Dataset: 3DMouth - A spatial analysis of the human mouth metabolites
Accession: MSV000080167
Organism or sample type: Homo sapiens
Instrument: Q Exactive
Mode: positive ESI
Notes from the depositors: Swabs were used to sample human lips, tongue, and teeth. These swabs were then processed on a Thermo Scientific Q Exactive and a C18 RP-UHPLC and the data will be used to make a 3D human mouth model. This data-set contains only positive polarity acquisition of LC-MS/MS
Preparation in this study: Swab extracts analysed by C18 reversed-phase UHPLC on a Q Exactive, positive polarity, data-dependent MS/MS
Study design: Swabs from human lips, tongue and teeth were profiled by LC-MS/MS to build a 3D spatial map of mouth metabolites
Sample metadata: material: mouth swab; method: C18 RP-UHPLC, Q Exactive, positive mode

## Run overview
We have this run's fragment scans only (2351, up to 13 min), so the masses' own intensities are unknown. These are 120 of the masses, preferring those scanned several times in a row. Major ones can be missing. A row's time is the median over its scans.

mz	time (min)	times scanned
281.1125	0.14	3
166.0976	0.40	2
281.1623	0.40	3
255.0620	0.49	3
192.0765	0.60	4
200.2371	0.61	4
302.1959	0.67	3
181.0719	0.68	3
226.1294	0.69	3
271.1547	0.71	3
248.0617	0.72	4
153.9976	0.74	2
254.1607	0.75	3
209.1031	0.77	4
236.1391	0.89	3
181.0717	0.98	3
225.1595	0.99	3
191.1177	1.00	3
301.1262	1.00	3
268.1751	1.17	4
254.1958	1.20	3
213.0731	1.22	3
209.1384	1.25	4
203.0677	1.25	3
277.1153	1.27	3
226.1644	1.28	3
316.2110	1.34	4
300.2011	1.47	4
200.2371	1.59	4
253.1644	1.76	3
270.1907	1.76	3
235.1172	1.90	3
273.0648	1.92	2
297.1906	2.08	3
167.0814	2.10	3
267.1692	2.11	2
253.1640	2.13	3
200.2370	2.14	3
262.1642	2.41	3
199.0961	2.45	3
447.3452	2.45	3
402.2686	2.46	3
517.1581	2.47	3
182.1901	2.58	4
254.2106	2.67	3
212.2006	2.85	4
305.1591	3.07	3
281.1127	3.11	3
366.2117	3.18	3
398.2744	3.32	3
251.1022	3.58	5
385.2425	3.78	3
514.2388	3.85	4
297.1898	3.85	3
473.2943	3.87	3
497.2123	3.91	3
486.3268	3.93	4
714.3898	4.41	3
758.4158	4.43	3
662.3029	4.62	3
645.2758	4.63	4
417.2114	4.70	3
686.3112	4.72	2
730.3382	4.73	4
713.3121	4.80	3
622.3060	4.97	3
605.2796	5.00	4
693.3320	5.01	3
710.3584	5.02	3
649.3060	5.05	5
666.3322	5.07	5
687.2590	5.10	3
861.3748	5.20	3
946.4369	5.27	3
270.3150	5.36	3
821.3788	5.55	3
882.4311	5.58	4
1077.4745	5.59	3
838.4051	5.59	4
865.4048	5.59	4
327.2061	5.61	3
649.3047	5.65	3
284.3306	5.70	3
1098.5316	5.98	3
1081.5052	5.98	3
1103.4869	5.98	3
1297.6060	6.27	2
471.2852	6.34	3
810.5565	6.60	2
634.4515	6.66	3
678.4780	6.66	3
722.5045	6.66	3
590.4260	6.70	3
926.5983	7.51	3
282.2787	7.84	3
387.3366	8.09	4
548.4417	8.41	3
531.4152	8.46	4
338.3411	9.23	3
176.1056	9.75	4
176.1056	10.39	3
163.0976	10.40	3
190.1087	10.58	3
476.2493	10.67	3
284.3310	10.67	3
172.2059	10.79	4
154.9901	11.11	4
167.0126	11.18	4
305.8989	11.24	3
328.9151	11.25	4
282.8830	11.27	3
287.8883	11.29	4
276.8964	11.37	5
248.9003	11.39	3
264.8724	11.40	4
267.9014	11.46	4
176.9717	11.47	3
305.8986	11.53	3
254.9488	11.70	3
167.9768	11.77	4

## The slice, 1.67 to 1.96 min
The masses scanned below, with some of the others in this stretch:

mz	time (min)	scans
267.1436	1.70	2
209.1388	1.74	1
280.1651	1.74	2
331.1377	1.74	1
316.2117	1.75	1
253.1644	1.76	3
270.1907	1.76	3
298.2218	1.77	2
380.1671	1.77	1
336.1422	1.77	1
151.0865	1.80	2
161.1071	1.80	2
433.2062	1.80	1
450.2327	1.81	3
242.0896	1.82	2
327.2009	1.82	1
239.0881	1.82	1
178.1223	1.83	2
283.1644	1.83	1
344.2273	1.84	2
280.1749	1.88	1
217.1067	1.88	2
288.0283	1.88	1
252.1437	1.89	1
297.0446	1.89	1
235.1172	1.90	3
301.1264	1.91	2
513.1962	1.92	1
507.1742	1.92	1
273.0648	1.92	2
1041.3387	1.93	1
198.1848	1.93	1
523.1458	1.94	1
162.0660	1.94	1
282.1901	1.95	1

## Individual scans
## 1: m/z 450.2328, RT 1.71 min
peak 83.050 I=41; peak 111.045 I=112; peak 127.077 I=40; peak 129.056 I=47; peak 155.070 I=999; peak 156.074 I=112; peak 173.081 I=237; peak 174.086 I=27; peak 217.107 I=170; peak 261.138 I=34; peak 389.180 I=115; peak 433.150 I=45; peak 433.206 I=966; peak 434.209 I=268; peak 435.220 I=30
Likely 1,4,7,14,17,20-hexaoxacyclohexacosane-8,13,21,26-tetrone, O=C1CCCCC(=O)OCCOCCOC(=O)CCCCC(=O)OCCOCCO1 (C20H32O10, [M+NH4]+). (p = 0.74). Likely class: Carboxylic acids and derivatives.
Peaks: m/z 83.050 C5H7O+; m/z 111.045 C6H7O2+; m/z 129.056 C6H9O3+; m/z 173.081 C8H13O4+; m/z 217.107 C10H17O5+; m/z 389.180 C18H29O9+ (loss of C2H7NO); m/z 433.206 C20H33O10+ (loss of NH3)
Ranked candidates for C20H32O10 [M+NH4]+: 74% 1,4,7,14,17,20-hexaoxacyclohexacosane-8,13,21,26-tetrone, O=C1CCCCC(=O)OCCOCCOC(=O)CCCCC(=O)OCCOCCO1; 26% none of these

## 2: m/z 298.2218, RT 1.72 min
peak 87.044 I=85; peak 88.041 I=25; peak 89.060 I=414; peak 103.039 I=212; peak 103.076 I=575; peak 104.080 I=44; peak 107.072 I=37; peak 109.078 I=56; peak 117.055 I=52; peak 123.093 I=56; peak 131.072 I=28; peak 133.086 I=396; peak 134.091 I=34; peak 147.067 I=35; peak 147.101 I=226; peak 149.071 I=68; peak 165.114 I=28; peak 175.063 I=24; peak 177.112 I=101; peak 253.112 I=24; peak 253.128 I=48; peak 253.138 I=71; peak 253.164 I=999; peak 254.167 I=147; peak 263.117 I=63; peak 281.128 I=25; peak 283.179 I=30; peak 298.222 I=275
Tentative composition C13H32NO6+. (p = 0.57).
Peaks: m/z 87.044 C4H7O2+; m/z 89.060 C4H9O2+; m/z 103.039 C4H7O3+; m/z 103.076 C5H11O2+; m/z 117.055 C5H9O3+; m/z 147.101 C7H15O3+; m/z 253.164 C11H25O6+ (loss of C2H7N); m/z 298.222 C13H32NO6+ precursor

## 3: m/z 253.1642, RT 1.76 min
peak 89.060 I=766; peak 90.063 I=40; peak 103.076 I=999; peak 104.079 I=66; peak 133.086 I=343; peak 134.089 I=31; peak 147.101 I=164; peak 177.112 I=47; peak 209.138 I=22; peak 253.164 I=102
[M+H]+ of C11H24O6; probably 2,5,8,11,14-Pentaoxahexadecan-16-ol, COCCOCCOCCOCCOCCO or a near isomer. (p = 0.84). Likely class: Organooxygen compounds.
Peaks: m/z 89.060 C4H9O2+; m/z 103.076 C5H11O2+; m/z 147.101 C7H15O3+; m/z 177.112 C8H17O4+ (loss of C3H8O2); m/z 253.164 C11H25O6+ precursor
Ranked candidates for C11H24O6 [M+H]+: 42% 2,5,8,11,14-Pentaoxahexadecan-16-ol, COCCOCCOCCOCCOCCO; 58% none of these

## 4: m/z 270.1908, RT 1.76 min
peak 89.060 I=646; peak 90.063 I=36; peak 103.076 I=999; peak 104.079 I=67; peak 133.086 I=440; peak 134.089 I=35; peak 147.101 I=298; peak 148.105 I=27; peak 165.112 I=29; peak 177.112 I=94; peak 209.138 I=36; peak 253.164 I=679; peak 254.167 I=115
Appears at about the same time as scan 3, and the two masses fit one molecule, C11H24O6, as [M+H]+ there and [M+NH4]+ here. C11H24O6, seen as [M+NH4]+; assigned to 2,5,8,11,14-Pentaoxahexadecan-16-ol, COCCOCCOCCOCCOCCO. (p = 0.95). Likely class: Organooxygen compounds.
Peaks: m/z 89.060 C4H9O2+; m/z 103.076 C5H11O2+ (piece *CCOCCOC); m/z 147.101 C7H15O3+ (piece *CCOCCOCCOC); m/z 177.112 C8H17O4+; m/z 253.164 C11H25O6+ (loss of NH3)
Ranked candidates for C11H24O6 [M+NH4]+: 95% 2,5,8,11,14-Pentaoxahexadecan-16-ol, COCCOCCOCCOCCOCCO; 5% none of these

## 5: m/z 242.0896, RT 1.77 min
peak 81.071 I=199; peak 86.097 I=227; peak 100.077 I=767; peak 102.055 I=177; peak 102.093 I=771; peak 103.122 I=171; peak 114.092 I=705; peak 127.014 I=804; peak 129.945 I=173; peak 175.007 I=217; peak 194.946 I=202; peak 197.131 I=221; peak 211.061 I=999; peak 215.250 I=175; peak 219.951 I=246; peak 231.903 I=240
Ion formula C11H13N3NaO2+; adduct and structure open. This ion alone may not settle the call.

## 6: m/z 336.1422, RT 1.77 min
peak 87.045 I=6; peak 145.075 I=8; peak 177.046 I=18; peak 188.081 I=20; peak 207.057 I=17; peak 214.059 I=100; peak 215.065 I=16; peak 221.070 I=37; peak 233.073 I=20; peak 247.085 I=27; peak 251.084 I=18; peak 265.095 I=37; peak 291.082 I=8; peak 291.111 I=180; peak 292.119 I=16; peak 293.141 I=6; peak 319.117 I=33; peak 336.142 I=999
Tentative composition C16H19N5NaO2+. This scan alone may not settle the call. (p = 0.69).
Peaks: m/z 207.057 C13H7N2O+; m/z 214.059 C9H9N3NaO2+; m/z 233.073 C15H9N2O+; m/z 251.084 C15H11N2O2+; m/z 319.117 C16H16N4NaO2+ (loss of NH3); m/z 336.142 C16H19N5NaO2+ precursor

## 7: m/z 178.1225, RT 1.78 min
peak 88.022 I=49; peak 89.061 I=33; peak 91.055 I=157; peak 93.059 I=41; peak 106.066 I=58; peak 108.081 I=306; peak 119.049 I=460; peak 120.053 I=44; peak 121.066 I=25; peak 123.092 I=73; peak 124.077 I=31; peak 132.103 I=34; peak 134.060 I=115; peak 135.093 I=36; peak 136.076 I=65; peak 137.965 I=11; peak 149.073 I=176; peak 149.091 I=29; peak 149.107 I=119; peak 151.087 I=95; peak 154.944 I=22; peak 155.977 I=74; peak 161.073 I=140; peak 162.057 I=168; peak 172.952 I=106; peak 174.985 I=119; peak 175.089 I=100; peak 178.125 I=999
Likely formula C11H15NO ([M+H]+, ion C11H16NO+).

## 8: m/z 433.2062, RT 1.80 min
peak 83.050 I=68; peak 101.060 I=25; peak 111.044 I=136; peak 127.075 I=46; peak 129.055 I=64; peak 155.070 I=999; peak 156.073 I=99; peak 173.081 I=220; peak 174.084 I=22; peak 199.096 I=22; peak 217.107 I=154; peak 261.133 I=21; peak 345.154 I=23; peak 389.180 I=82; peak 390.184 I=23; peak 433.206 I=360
[M+H]+ of C20H32O10; best candidate, uncertain: 1,4,7,14,17,20-hexaoxacyclohexacosane-8,13,21,26-tetrone, O=C1CCCCC(=O)OCCOCCOC(=O)CCCCC(=O)OCCOCCO1. (p = 0.67). Likely class: Carboxylic acids and derivatives.
Peaks: m/z 83.050 C5H7O+; m/z 111.044 C6H7O2+; m/z 127.075 C7H11O2+; m/z 129.055 C6H9O3+; m/z 173.081 C8H13O4+; m/z 217.107 C10H17O5+; m/z 389.180 C18H29O9+ (loss of C2H4O); m/z 433.206 C20H33O10+ precursor
Ranked candidates for C20H32O10 [M+H]+: 67% 1,4,7,14,17,20-hexaoxacyclohexacosane-8,13,21,26-tetrone, O=C1CCCCC(=O)OCCOCCOC(=O)CCCCC(=O)OCCOCCO1; 33% none of these

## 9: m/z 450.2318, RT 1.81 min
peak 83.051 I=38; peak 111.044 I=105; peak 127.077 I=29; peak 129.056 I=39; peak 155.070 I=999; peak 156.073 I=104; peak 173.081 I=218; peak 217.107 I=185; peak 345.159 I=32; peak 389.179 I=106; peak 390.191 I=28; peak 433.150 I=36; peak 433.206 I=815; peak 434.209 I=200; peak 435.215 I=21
Likely 1,4,7,14,17,20-hexaoxacyclohexacosane-8,13,21,26-tetrone, O=C1CCCCC(=O)OCCOCCOC(=O)CCCCC(=O)OCCOCCO1 (C20H32O10, [M+NH4]+). (p = 0.74).
Peaks: m/z 111.044 C6H7O2+; m/z 173.081 C8H13O4+; m/z 217.107 C10H17O5+; m/z 389.179 C18H29O9+ (loss of C2H7NO); m/z 433.206 C20H33O10+ (loss of NH3)
Ranked candidates for C20H32O10 [M+NH4]+: 74% 1,4,7,14,17,20-hexaoxacyclohexacosane-8,13,21,26-tetrone, O=C1CCCCC(=O)OCCOCCOC(=O)CCCCC(=O)OCCOCCO1; 26% none of these

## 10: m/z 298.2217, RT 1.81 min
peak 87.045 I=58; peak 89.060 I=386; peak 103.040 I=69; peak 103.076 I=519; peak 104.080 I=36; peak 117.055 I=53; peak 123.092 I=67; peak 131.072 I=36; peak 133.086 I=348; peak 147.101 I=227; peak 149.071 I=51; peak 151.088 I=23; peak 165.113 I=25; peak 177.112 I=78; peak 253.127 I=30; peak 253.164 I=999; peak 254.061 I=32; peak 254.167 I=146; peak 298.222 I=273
Tentative composition C13H32NO6+. (p = 0.57).
Peaks: m/z 87.045 C4H7O2+; m/z 89.060 C4H9O2+; m/z 103.040 C4H7O3+; m/z 103.076 C5H11O2+; m/z 117.055 C5H9O3+; m/z 147.101 C7H15O3+; m/z 253.164 C11H25O6+ (loss of C2H7N); m/z 298.222 C13H32NO6+ precursor

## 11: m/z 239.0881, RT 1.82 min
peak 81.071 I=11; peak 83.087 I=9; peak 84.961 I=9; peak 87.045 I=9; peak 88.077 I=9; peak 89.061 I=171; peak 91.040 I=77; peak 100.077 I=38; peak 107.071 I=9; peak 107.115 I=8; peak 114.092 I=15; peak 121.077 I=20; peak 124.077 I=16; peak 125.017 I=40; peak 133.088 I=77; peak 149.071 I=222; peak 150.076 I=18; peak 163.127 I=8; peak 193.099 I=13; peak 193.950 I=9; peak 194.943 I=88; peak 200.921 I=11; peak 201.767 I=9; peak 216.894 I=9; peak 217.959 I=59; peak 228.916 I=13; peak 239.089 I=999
Ion formula C10H16NaO5+; adduct and structure open. This ion alone may not settle the call.

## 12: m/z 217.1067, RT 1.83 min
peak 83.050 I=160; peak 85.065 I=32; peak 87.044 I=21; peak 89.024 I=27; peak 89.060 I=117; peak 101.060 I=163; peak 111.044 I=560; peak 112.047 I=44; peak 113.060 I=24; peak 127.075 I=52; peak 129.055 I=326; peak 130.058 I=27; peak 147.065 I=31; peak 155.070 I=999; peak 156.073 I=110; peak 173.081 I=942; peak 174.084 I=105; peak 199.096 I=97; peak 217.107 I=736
[M+H]+ of C10H16O5; best candidate, uncertain: Lactone G (AA-DEG), O=C1CCCCC(=O)OCCOCCO1. (p = 0.63).
Peaks: m/z 83.050 C5H7O+; m/z 89.060 C4H9O2+; m/z 101.060 C5H9O2+; m/z 111.044 C6H7O2+; m/z 127.075 C7H11O2+ (loss of C3H6O3); m/z 129.055 C6H9O3+ (loss of C4H8O2); m/z 173.081 C8H13O4+ (loss of C2H4O); m/z 199.096 C10H15O4+ (loss of H2O); m/z 217.107 C10H17O5+ precursor
Ranked candidates for C10H16O5 [M+H]+: 63% Lactone G (AA-DEG), O=C1CCCCC(=O)OCCOCCO1; 37% none of these

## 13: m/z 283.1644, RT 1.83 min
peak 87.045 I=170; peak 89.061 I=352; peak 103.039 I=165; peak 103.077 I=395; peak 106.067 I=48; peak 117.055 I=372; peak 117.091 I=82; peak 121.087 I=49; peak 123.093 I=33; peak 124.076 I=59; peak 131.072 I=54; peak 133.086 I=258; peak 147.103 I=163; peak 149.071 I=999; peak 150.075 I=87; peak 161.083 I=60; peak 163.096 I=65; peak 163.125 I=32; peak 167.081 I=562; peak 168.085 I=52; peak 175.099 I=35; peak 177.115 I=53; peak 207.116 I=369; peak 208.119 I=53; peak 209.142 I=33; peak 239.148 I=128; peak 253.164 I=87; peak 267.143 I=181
Tentative composition C14H23N2O4+. (p = 0.53).
Peaks: m/z 87.045 C4H7O2+; m/z 103.039 C4H7O3+; m/z 103.077 C5H11O2+; m/z 106.067 C7H8N+; m/z 117.055 C5H9O3+; m/z 117.091 C6H13O2+; m/z 121.087 C5H13O3+; m/z 124.076 C7H10NO+; m/z 131.072 C6H11O3+; m/z 147.103 C7H15O3+; m/z 149.071 C8H9N2O+; m/z 163.096 C7H15O4+; m/z 167.081 C8H11N2O2+

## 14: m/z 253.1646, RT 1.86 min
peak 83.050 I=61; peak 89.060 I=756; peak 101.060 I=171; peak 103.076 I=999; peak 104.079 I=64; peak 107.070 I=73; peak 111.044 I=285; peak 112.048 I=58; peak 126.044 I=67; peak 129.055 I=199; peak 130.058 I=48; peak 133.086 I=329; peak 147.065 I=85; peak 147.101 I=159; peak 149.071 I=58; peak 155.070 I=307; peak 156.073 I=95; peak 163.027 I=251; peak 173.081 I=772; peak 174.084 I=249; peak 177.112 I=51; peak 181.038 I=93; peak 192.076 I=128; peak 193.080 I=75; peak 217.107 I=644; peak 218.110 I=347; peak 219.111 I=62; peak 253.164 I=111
[M+H]+ of C11H24O6; a weak lead is 2,5,8,11,14-Pentaoxahexadecan-16-ol, COCCOCCOCCOCCOCCO or something close to it. (p = 0.58). Likely class: Organooxygen compounds.
Peaks: m/z 83.050 C5H7O+; m/z 89.060 C4H9O2+; m/z 101.060 C5H9O2+; m/z 103.076 C5H11O2+; m/z 107.070 C4H11O3+; m/z 111.044 C6H7O2+; m/z 129.055 C6H9O3+; m/z 147.101 C7H15O3+; m/z 173.081 C8H13O4+; m/z 177.112 C8H17O4+ (loss of C3H8O2); m/z 253.164 C11H25O6+ precursor
Ranked candidates for C11H24O6 [M+H]+: 27% 2,5,8,11,14-Pentaoxahexadecan-16-ol, COCCOCCOCCOCCOCCO; 73% none of these

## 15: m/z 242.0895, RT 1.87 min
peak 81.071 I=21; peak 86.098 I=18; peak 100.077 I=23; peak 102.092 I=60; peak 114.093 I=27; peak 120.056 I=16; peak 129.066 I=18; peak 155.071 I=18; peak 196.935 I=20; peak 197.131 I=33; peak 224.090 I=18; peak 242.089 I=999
Ion formula C11H13N3NaO2+; adduct and structure open. This ion alone may not settle the call.

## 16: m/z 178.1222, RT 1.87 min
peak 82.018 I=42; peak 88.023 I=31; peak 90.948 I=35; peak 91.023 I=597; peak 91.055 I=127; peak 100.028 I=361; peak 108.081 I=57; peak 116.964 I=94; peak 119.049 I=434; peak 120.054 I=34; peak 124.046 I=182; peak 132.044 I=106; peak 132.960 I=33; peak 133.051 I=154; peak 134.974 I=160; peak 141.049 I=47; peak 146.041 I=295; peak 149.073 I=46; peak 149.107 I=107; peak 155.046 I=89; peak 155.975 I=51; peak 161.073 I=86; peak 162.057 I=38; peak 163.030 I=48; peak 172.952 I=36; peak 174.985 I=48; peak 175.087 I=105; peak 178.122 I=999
Tentative composition C11H16NO+. This scan alone may not settle the call. Much of the strong signal is not assigned to this ion.

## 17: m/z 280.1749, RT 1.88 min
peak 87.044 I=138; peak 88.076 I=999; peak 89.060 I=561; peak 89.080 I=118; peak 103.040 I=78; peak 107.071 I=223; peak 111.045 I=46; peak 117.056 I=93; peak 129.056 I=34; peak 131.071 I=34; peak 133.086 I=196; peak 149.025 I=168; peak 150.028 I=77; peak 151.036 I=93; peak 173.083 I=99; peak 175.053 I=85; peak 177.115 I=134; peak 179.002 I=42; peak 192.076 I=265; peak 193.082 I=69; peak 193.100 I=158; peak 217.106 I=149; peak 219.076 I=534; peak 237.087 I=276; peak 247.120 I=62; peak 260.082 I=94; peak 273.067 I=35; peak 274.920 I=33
Tentative composition C12H26NO6+. This scan alone may not settle the call. (p = 0.72).
Peaks: m/z 87.044 C4H7O2+; m/z 89.060 C4H9O2+; m/z 103.040 C4H7O3+; m/z 107.071 C4H11O3+; m/z 111.045 C6H7O2+; m/z 117.056 C5H9O3+; m/z 217.106 C10H17O5+

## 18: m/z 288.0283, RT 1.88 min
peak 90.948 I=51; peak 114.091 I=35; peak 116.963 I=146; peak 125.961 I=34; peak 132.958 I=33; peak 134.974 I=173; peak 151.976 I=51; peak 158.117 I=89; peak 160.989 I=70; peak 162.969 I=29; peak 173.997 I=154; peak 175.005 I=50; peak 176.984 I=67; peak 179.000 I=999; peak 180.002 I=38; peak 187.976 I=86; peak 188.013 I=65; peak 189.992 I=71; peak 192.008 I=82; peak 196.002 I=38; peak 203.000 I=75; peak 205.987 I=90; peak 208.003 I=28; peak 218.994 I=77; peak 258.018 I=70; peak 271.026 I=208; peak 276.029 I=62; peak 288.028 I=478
Likely iron adduct ion: FeC10H16O6+. (p = 0.79)

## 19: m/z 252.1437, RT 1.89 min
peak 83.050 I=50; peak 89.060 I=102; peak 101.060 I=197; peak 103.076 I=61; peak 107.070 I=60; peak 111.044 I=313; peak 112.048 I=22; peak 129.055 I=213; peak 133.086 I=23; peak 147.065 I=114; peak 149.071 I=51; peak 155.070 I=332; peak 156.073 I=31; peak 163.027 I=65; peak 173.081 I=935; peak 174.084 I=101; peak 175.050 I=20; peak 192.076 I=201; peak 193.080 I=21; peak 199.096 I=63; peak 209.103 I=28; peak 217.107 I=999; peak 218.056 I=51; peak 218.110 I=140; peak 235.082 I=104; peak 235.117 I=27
[M+NH4]+ of C10H18O6; a weak lead is 6-[2-(2-hydroxyethoxy)ethoxy]-6-oxohexanoic acid, O=C(O)CCCCC(=O)OCCOCCO or something close to it. (p = 0.52).
Peaks: m/z 83.050 C5H7O+; m/z 89.060 C4H9O2+; m/z 101.060 C5H9O2+; m/z 103.076 C5H11O2+; m/z 107.070 C4H11O3+; m/z 111.044 C6H7O2+; m/z 129.055 C6H9O3+; m/z 147.065 C6H11O4+; m/z 173.081 C8H13O4+; m/z 199.096 C10H15O4+ (loss of 2 H2O + NH3); m/z 217.107 C10H17O5+ (loss of H2O + NH3)
Ranked candidates for C10H18O6 [M+NH4]+: 41% 6-[2-(2-hydroxyethoxy)ethoxy]-6-oxohexanoic acid, O=C(O)CCCCC(=O)OCCOCCO; 22% bis(2-hydroxyethyl) hexanedioate, O=C(CCCCC(=O)OCCO)OCCO; 4% bis(2-hydroxyethyl) 3-methylpentanedioate, CC(CC(=O)OCCO)CC(=O)OCCO; 33% none of these

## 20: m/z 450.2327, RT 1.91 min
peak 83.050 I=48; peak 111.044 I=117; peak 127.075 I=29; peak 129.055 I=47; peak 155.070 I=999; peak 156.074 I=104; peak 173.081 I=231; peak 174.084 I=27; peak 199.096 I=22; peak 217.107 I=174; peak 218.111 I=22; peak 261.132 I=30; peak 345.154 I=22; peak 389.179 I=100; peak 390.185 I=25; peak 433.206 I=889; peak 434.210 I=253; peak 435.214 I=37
Likely 1,4,7,14,17,20-hexaoxacyclohexacosane-8,13,21,26-tetrone, O=C1CCCCC(=O)OCCOCCOC(=O)CCCCC(=O)OCCOCCO1 (C20H32O10, [M+NH4]+). (p = 0.74). Likely class: Carboxylic acids and derivatives.
Peaks: m/z 83.050 C5H7O+; m/z 111.044 C6H7O2+; m/z 129.055 C6H9O3+; m/z 173.081 C8H13O4+; m/z 217.107 C10H17O5+; m/z 389.179 C18H29O9+ (loss of C2H7NO); m/z 433.206 C20H33O10+ (loss of NH3)
Ranked candidates for C20H32O10 [M+NH4]+: 74% 1,4,7,14,17,20-hexaoxacyclohexacosane-8,13,21,26-tetrone, O=C1CCCCC(=O)OCCOCCOC(=O)CCCCC(=O)OCCOCCO1; 26% none of these

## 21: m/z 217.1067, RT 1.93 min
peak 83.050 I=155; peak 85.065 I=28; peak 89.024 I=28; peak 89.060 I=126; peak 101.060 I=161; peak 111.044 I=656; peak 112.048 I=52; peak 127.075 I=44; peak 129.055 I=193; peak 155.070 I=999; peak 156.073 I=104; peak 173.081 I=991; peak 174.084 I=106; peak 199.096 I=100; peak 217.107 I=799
[M+H]+ of C10H16O5; best candidate, uncertain: Lactone G (AA-DEG), O=C1CCCCC(=O)OCCOCCO1. (p = 0.63).
Peaks: m/z 83.050 C5H7O+; m/z 89.060 C4H9O2+; m/z 101.060 C5H9O2+; m/z 111.044 C6H7O2+; m/z 127.075 C7H11O2+ (loss of C3H6O3); m/z 129.055 C6H9O3+ (loss of C4H8O2); m/z 173.081 C8H13O4+ (loss of C2H4O); m/z 199.096 C10H15O4+ (loss of H2O); m/z 217.107 C10H17O5+ precursor
Ranked candidates for C10H16O5 [M+H]+: 63% Lactone G (AA-DEG), O=C1CCCCC(=O)OCCOCCO1; 37% none of these

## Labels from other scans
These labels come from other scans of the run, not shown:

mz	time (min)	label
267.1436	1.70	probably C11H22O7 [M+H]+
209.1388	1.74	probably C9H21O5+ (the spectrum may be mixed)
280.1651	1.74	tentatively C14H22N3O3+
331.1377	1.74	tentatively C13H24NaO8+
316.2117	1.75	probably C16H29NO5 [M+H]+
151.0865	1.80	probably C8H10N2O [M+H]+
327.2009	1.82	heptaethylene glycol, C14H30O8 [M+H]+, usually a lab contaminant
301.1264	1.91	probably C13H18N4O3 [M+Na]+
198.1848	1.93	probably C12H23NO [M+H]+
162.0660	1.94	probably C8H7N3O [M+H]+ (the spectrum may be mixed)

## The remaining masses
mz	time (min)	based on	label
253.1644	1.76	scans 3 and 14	likely 2,5,8,11,14-Pentaoxahexadecan-16-ol or an isomer, C11H24O6 [M+H]+, usually a lab contaminant
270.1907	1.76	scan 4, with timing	probably [M+NH4]+ of the molecule that gives 253.1644 (likely 2,5,8,11,14-Pentaoxahexadecan-16-ol or an isomer), usually a lab contaminant
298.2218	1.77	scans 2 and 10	tentatively C13H32NO6+
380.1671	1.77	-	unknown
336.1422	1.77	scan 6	tentatively C16H19N5NaO2+
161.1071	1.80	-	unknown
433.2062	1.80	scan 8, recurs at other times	tentatively 1,4,7,14,17,20-hexaoxacyclohexacosane-8,13,21,26-tetrone, C20H32O10 [M+H]+, usually a lab contaminant (perhaps background, or a peak's tail)
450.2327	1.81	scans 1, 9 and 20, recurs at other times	likely 1,4,7,14,17,20-hexaoxacyclohexacosane-8,13,21,26-tetrone, C20H32O10 [M+NH4]+, usually a lab contaminant (perhaps background, or a peak's tail)
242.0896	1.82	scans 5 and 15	probably C11H13N3NaO2+
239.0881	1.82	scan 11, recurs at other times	probably C10H16NaO5+ (perhaps background, or a peak's tail)
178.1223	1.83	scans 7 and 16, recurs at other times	probably C11H15NO [M+H]+ (perhaps background, or a peak's tail)
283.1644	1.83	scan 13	tentatively C14H23N2O4+
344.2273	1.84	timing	probably [M+NH4]+ of the molecule that gives 327.2009 (heptaethylene glycol), usually a lab contaminant
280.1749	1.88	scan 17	tentatively C12H26NO6+
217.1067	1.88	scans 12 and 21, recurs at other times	tentatively Lactone G (AA-DEG), C10H16O5 [M+H]+, usually a lab contaminant (perhaps background, or a peak's tail)
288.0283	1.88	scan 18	probably an iron adduct ion
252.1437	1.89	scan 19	tentatively 6-[2-(2-hydroxyethoxy)ethoxy]-6-oxohexanoic acid or an isomer, C10H18O6 [M+NH4]+, usually a lab contaminant
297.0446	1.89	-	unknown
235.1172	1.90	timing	probably [M+H]+ of the molecule that gives 252.1437 (C10H18O6), usually a lab contaminant
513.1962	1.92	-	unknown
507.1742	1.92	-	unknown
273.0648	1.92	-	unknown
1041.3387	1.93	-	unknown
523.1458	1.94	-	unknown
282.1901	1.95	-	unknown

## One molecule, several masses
- At 1.76 min, 2 masses probably come from one molecule, likely 2,5,8,11,14-Pentaoxahexadecan-16-ol or an isomer (C11H24O6), usually a lab contaminant: 253.1644 [M+H]+ and 270.1907 [M+NH4]+.
- At 1.82 min, 2 masses probably come from one molecule, heptaethylene glycol (C14H30O8), usually a lab contaminant: 327.2009 [M+H]+ and 344.2273 [M+NH4]+.
- At 1.89 min, 2 masses probably come from one molecule, tentatively 6-[2-(2-hydroxyethoxy)ethoxy]-6-oxohexanoic acid or an isomer (C10H18O6), usually a lab contaminant: 252.1437 [M+NH4]+ and 235.1172 [M+H]+.